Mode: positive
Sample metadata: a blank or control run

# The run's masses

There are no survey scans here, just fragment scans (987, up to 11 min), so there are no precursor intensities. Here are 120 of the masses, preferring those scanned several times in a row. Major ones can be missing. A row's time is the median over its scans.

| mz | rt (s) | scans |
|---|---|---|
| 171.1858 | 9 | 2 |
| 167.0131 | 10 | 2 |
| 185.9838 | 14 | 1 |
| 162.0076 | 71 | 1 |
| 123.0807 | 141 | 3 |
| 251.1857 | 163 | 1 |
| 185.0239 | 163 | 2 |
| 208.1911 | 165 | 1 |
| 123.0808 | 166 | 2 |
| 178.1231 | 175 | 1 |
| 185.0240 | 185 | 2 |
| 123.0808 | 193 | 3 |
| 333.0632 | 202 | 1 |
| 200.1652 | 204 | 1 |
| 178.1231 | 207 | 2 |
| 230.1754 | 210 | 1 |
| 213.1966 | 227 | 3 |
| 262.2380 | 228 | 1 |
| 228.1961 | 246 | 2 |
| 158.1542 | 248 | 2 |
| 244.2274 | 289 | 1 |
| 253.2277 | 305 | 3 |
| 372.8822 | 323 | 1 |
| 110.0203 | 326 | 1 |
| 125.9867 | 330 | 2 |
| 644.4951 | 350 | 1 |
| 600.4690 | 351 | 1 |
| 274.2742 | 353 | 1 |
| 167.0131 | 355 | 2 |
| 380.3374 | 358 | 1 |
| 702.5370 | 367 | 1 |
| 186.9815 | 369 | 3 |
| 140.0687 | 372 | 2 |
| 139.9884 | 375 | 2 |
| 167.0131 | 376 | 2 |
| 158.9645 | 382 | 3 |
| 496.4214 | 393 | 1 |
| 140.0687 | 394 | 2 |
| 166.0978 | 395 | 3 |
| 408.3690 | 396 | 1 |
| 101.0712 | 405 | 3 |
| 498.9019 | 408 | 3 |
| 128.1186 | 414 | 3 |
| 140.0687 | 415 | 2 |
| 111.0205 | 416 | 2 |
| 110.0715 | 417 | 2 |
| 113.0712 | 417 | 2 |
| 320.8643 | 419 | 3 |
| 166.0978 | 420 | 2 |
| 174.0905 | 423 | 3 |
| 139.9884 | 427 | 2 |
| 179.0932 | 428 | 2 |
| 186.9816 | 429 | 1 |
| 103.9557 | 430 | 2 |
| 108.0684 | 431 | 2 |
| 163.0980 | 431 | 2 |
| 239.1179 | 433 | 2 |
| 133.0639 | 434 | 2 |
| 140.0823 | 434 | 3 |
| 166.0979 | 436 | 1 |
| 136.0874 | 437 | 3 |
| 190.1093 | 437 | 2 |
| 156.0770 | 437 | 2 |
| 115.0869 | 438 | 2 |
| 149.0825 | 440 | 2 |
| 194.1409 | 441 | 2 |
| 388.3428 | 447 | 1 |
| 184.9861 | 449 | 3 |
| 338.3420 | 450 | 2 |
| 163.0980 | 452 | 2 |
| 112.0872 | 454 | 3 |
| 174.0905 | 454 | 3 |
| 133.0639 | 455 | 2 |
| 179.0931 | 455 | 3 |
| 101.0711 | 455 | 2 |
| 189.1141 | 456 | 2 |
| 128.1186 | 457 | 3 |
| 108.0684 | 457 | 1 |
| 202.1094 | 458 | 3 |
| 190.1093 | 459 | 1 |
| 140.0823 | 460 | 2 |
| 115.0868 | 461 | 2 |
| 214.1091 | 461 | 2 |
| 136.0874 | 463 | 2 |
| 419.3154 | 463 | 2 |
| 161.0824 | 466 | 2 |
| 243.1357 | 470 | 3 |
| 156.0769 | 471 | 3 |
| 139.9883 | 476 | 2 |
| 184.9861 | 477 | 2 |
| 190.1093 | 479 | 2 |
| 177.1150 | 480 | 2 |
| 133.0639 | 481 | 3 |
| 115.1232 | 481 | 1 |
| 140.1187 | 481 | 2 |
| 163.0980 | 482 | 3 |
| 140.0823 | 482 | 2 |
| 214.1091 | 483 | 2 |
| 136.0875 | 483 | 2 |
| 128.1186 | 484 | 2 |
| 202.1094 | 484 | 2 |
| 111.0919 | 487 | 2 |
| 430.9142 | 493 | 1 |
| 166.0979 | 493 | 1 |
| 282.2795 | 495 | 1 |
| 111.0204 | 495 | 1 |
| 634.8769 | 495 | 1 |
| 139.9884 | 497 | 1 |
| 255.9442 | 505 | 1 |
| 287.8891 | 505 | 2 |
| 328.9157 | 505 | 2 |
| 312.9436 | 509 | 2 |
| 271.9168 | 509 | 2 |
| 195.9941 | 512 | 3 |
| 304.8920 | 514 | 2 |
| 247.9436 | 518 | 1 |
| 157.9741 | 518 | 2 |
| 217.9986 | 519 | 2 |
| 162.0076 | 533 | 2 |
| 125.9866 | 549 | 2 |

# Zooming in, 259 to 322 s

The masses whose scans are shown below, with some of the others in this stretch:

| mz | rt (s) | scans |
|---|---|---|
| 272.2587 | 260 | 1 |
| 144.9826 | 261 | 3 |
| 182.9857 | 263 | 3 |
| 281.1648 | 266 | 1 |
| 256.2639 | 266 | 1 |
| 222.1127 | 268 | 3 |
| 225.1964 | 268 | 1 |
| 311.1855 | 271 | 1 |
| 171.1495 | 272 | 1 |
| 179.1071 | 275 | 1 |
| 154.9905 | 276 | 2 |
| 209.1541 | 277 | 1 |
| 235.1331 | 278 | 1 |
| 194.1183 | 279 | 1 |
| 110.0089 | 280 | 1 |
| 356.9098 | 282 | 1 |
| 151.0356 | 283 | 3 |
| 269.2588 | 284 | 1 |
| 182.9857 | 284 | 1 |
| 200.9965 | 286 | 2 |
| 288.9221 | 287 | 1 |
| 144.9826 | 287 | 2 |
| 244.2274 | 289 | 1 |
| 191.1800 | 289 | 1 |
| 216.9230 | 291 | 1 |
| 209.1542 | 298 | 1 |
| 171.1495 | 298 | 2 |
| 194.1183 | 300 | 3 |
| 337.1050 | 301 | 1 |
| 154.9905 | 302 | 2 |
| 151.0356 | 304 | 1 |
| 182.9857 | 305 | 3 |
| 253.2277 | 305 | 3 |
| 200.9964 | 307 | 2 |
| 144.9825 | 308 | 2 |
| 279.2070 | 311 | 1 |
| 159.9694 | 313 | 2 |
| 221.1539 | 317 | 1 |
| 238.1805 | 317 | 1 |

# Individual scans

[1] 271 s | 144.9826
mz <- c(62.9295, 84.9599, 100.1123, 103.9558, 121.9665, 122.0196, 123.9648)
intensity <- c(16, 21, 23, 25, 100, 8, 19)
Likely inorganic or metal-containing ion. Confidence 0.80.

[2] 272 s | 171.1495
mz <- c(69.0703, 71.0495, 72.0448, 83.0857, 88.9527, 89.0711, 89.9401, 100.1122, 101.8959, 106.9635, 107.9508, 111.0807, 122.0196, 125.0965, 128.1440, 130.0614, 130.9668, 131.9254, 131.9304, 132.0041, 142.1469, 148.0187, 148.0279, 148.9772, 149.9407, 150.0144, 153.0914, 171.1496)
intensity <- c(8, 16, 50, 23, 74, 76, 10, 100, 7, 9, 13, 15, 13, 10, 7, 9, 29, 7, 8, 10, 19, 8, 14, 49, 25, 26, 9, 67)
Ion C9H19N2O+, likely [M+H]+ of C9H18N2O; structure open. Confidence 0.86.
Candidates for C9H18N2O [M+H]+, with the chance of each:
3-Cyclohexyl-1,1-dimethylurea, CN(C)C(=O)NC1CCCCC1 0.31
1-Cyclohexyl-3-ethylurea, CCNC(=O)NC1CCCCC1 0.04
not listed 0.65
Peak assignments:
171.1496: C9H19N2O+ (precursor)
128.1440: C8H18N+ (HNCO lost)
125.0965: C8H13O+ (CH6N2 lost)
111.0807: C7H11O+ (C2H8N2 lost)
100.1122: C6H14N+ (C3H5NO lost)
89.0711: C3H9N2O+ (C6H10 lost)
83.0857: C6H11+ (C3H8N2O lost)
72.0448: C3H6NO+ (C6H13N lost)
71.0495: C4H7O+ (C5H12N2 lost)
69.0703: C5H9+ (C4H10N2O lost)

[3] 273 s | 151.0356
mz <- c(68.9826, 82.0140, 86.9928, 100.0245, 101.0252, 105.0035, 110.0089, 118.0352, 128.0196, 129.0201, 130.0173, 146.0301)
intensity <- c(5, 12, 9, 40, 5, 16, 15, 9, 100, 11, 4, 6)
Reads as magnesium adduct ion (MgC5H7N2O2+). Confidence 0.79.

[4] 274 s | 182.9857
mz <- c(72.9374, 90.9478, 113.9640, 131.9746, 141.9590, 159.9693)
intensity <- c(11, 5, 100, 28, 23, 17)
Likely inorganic or metal-containing ion. Confidence 0.80.

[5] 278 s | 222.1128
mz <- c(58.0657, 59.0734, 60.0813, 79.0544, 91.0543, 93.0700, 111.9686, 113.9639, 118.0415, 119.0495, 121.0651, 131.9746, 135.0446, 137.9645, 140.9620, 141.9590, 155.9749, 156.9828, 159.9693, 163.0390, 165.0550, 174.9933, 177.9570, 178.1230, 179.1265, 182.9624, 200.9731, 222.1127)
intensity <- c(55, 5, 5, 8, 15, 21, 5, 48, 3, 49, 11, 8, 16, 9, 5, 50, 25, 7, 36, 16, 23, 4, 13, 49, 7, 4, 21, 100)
Tentative composition C12H16NO3+. Confidence 0.85.
Peak assignments:
222.1127: C12H16NO3+ (precursor)
178.1230: C11H16NO+ (CO2 lost)
165.0550: C9H9O3+ (C3H7N lost)
163.0390: C9H7O3+ (C3H9N lost)
135.0446: C8H7O2+ (C4H9NO lost)
121.0651: C8H9O+ (C4H7NO2 lost)
119.0495: C8H7O+ (C4H9NO2 lost)
93.0700: C7H9+ (C5H7NO3 lost)
91.0543: C7H7+ (C5H9NO3 lost)
79.0544: C6H7+ (C6H9NO3 lost)
60.0813: C3H10N+ (C9H6O3 lost)
58.0657: C3H8N+ (C9H8O3 lost)

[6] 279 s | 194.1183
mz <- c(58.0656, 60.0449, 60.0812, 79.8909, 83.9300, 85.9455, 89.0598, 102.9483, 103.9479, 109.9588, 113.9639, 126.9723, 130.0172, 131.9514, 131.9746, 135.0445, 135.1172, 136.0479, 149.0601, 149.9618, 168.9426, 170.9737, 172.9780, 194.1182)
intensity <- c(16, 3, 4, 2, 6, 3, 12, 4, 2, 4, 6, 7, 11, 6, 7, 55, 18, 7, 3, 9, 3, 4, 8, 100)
Tentative composition C11H16NO2+. Confidence 0.66.
Candidates for C11H16NO2 [M]+, with the chance of each:
(3-carboxyphenyl)methyl-trimethylazanium, C[N+](C)(C)Cc1cccc(C(=O)O)c1 0.47
(4-carboxyphenyl)methyl-trimethylazanium, C[N+](C)(C)Cc1ccc(C(=O)O)cc1 0.05
not listed 0.48
Peak assignments:
194.1182: C11H16NO2+ (precursor)
149.0601: C9H9O2+ (C2H7N lost)
135.1172: C10H15+ (CHNO2 lost)
135.0445: C8H7O2+ (C3H9N lost)
60.0812: C3H10N+ (C8H6O2 lost)
60.0449: C2H6NO+ (C9H10O lost)
58.0656: C3H8N+ (C8H8O2 lost)

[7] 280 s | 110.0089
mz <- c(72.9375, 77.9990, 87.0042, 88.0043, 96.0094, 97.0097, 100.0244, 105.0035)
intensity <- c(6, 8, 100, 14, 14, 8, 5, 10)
Reads as magnesium adduct ion (MgC3H4NO2+). Confidence 0.94.

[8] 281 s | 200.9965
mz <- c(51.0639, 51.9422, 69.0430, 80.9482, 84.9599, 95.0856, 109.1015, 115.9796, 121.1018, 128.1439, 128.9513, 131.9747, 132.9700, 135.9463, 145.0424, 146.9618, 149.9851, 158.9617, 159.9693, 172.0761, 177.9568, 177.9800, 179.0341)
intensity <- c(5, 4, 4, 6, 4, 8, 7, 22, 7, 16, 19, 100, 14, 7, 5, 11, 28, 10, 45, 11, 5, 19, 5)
Likely inorganic or metal-containing ion. Confidence 0.80.

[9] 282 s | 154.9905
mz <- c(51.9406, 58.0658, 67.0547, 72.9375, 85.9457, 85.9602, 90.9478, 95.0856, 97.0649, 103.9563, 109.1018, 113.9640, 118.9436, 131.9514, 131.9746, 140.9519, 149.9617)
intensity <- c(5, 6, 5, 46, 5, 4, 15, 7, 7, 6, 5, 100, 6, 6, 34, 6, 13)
Likely inorganic or metal-containing ion. Confidence 0.80.

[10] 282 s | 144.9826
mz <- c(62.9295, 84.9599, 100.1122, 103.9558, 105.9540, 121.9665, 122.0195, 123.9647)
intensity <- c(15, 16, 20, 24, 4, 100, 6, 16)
Likely inorganic or metal-containing ion. Confidence 0.80.

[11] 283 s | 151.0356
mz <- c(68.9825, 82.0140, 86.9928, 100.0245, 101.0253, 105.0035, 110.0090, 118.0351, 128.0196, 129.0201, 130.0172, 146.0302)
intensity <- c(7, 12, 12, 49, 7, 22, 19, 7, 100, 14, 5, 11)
Reads as magnesium adduct ion (MgC5H7N2O2+). Confidence 0.79.

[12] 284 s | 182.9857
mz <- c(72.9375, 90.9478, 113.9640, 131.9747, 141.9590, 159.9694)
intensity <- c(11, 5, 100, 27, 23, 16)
Likely inorganic or metal-containing ion. Confidence 0.80.

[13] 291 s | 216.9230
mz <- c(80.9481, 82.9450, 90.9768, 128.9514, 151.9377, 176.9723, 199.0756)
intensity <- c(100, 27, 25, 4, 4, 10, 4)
Reads as salt cluster ion (C2O2ClF3Na3+). Confidence 0.97.

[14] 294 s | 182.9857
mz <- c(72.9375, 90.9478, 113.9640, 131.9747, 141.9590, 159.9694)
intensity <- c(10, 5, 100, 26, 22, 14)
Likely inorganic or metal-containing ion. Confidence 0.80.

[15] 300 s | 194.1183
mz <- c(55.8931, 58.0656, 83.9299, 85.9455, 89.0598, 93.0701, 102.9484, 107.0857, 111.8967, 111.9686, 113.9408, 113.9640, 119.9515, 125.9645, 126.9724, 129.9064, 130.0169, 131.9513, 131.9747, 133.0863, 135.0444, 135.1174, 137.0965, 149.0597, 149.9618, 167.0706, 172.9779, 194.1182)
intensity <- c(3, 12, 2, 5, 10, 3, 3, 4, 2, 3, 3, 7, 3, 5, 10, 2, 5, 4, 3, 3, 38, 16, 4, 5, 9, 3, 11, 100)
Tentative composition C11H16NO2+. Confidence 0.62.
Candidates, with the chance of each:
(3-carboxyphenyl)methyl-trimethylazanium, C[N+](C)(C)Cc1cccc(C(=O)O)c1 as [M]+ 0.34
(4-carboxyphenyl)methyl-trimethylazanium, C[N+](C)(C)Cc1ccc(C(=O)O)cc1 as [M]+ 0.12
1,3-Benzodioxolylbutanamine, CCC(N)Cc1ccc2c(c1)OCO2 as [M+H]+ 0.05
not listed 0.49
Peak assignments:
194.1182: C11H16NO2+ (precursor)
149.0597: C9H9O2+ (C2H7N lost)
137.0965: C9H13O+ (C2H3NO lost)
135.1174: C10H15+ (CHNO2 lost)
135.0444: C8H7O2+ (C3H9N lost)
107.0857: C8H11+ (C3H5NO2 lost)
93.0701: C7H9+ (C4H7NO2 lost)
58.0656: C3H8N+ (C8H8O2 lost)

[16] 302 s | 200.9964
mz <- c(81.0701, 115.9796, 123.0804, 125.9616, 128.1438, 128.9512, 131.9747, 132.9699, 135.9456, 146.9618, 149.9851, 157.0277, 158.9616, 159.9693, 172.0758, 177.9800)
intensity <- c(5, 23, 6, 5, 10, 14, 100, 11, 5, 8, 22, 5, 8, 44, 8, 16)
Likely inorganic or metal-containing ion. Confidence 0.80.

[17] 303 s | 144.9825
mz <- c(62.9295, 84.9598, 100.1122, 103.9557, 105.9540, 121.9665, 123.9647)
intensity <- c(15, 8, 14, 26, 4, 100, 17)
Likely inorganic or metal-containing ion. Confidence 0.80.

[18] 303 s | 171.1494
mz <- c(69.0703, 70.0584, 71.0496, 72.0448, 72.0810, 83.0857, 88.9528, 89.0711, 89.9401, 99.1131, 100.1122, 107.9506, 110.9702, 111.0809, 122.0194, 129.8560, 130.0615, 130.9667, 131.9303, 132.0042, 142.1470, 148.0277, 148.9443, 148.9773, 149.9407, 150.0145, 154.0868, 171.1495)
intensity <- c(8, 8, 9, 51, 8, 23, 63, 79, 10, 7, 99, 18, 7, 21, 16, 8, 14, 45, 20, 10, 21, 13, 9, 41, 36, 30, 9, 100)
Ion C9H19N2O+, likely [M+H]+ of C9H18N2O; structure open.

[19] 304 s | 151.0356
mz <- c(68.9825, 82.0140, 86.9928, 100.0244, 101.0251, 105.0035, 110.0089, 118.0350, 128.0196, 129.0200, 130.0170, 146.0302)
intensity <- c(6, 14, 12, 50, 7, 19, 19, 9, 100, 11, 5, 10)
Reads as magnesium adduct ion (MgC5H7N2O2+). Confidence 0.79.

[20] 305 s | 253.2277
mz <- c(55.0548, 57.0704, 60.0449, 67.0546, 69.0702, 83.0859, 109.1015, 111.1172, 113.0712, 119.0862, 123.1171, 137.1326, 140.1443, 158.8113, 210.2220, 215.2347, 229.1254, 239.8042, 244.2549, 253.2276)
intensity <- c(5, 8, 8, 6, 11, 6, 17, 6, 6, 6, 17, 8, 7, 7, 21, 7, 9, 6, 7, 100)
Tentative composition C15H29N2O+. Confidence 0.75.
Candidates for C15H28N2O [M+H]+, with the chance of each:
bis(3-ethylpiperidin-1-yl)methanone, CCC1CCCN(C(=O)N2CCCC(CC)C2)C1 0.05
2-[2-[(E)-dec-5-enyl]-1,2-dihydroimidazol-3-yl]ethanol, CCCCC=CCCCCC1NC=CN1CCO 0.04
CC1C(N)CCC(C(=O)NC2CC2(C)C)C1(C)C 0.04
not listed 0.87
Peak assignments:
253.2276: C15H29N2O+ (precursor)
210.2220: C14H28N+ (HNCO lost)
140.1443: C9H18N+ (C6H11NO lost)
137.1326: C10H17+ (C5H12N2O lost)
123.1171: C9H15+ (C6H14N2O lost)
119.0862: C9H11+
113.0712: C5H9N2O+ (C10H20 lost)
111.1172: C8H15+ (C7H14N2O lost)
109.1015: C8H13+ (C7H16N2O lost)
83.0859: C6H11+ (C9H18N2O lost)
69.0702: C5H9+ (C10H20N2O lost)
67.0546: C5H7+ (C10H22N2O lost)
60.0449: C2H6NO+ (C13H23N lost)
57.0704: C4H9+ (C11H20N2O lost)
55.0548: C4H7+ (C11H22N2O lost)

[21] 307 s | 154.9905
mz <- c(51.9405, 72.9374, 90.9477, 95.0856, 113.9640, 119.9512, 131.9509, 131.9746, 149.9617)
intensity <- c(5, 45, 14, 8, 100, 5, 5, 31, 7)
Likely inorganic or metal-containing ion. Confidence 0.80.

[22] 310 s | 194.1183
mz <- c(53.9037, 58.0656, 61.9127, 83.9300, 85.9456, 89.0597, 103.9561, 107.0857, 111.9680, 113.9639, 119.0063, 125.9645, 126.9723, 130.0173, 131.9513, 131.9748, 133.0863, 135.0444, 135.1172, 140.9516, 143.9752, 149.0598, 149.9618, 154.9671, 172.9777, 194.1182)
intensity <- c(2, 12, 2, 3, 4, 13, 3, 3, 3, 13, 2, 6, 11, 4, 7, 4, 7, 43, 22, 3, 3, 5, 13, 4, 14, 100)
Ion C11H16NO2+, likely [M+H]+ of C11H15NO2; structure open. This scan alone may not settle the call. Confidence 0.76.
Peak assignments:
194.1182: C11H16NO2+ (precursor)
149.0598: C9H9O2+ (C2H7N lost)
135.1172: C10H15+ (CHNO2 lost)
135.0444: C8H7O2+ (C3H9N lost)
107.0857: C8H11+ (C3H5NO2 lost)
58.0656: C3H8N+ (C8H8O2 lost)

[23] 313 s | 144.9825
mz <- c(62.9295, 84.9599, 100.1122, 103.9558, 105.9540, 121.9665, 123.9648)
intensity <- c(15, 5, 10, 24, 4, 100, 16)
Likely inorganic or metal-containing ion. Confidence 0.80.

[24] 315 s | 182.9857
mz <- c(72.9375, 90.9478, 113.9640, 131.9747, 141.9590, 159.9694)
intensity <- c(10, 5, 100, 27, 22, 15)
Likely inorganic or metal-containing ion. Confidence 0.80.

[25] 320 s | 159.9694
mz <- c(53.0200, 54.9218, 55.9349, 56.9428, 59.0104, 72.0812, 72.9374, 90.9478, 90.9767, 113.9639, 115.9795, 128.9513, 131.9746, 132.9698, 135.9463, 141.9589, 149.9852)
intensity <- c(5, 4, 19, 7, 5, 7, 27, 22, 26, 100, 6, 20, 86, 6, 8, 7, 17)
Likely inorganic or metal-containing ion. Confidence 0.80.

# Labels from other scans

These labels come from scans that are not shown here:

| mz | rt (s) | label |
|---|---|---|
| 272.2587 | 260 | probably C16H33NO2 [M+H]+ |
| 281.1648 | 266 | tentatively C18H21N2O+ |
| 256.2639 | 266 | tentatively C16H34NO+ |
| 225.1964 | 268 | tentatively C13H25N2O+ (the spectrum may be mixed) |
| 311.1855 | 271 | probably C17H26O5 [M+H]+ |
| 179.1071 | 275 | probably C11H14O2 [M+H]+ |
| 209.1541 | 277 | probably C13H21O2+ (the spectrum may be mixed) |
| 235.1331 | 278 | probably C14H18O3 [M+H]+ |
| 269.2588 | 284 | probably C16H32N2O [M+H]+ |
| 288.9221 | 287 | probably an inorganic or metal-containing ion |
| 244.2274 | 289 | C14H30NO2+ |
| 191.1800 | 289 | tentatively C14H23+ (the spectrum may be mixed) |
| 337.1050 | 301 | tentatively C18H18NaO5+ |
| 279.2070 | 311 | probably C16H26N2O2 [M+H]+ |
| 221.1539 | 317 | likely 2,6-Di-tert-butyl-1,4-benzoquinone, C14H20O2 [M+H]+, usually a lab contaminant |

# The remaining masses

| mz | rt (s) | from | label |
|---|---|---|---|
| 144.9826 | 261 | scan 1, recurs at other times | probably an inorganic or metal-containing ion (perhaps background, or a peak's tail) |
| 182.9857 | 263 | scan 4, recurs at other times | probably an inorganic or metal-containing ion (perhaps background, or a peak's tail) |
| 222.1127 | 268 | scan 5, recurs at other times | tentatively C12H16NO3+ (perhaps background, or a peak's tail) |
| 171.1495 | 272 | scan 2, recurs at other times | probably C9H18N2O [M+H]+ (perhaps background, or a peak's tail) |
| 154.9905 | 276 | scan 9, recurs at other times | probably an inorganic or metal-containing ion (perhaps background, or a peak's tail) |
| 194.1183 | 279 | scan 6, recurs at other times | tentatively C11H16NO2+ (perhaps background, or a peak's tail) |
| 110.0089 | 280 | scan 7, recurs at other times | probably a magnesium adduct ion (perhaps background, or a peak's tail) |
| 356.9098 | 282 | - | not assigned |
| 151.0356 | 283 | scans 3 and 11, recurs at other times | probably a magnesium adduct ion (perhaps background, or a peak's tail) |
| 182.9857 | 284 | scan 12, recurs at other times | probably an inorganic or metal-containing ion (perhaps background, or a peak's tail) |
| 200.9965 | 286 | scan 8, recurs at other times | probably an inorganic or metal-containing ion (perhaps background, or a peak's tail) |
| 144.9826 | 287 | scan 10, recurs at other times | probably an inorganic or metal-containing ion (perhaps background, or a peak's tail) |
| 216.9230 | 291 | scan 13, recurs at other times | probably a salt cluster ion (perhaps background, or a peak's tail) |
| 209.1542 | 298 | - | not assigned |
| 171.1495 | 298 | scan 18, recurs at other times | probably C9H18N2O [M+H]+ (perhaps background, or a peak's tail) |
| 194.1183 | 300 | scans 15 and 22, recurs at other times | probably C11H15NO2 [M+H]+ (perhaps background, or a peak's tail) |
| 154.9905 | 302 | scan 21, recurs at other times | probably an inorganic or metal-containing ion (perhaps background, or a peak's tail) |
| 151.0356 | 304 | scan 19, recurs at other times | probably a magnesium adduct ion (perhaps background, or a peak's tail) |
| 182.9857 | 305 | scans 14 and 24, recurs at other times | probably an inorganic or metal-containing ion (perhaps background, or a peak's tail) |
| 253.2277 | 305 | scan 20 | tentatively C15H29N2O+ |
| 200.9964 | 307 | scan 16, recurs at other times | probably an inorganic or metal-containing ion (perhaps background, or a peak's tail) |
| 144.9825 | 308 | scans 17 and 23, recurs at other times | probably an inorganic or metal-containing ion (perhaps background, or a peak's tail) |
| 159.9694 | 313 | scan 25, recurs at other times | probably an inorganic or metal-containing ion (perhaps background, or a peak's tail) |
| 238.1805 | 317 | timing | probably [M+NH4]+ of the molecule that gives 221.1539 (likely 2,6-Di-tert-butyl-1,4-benzoquinone), usually a lab contaminant |

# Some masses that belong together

- At 317 s, 2 masses probably come from one molecule, likely 2,6-Di-tert-butyl-1,4-benzoquinone (C14H20O2), usually a lab contaminant: 221.1539 [M+H]+ and 238.1805 [M+NH4]+.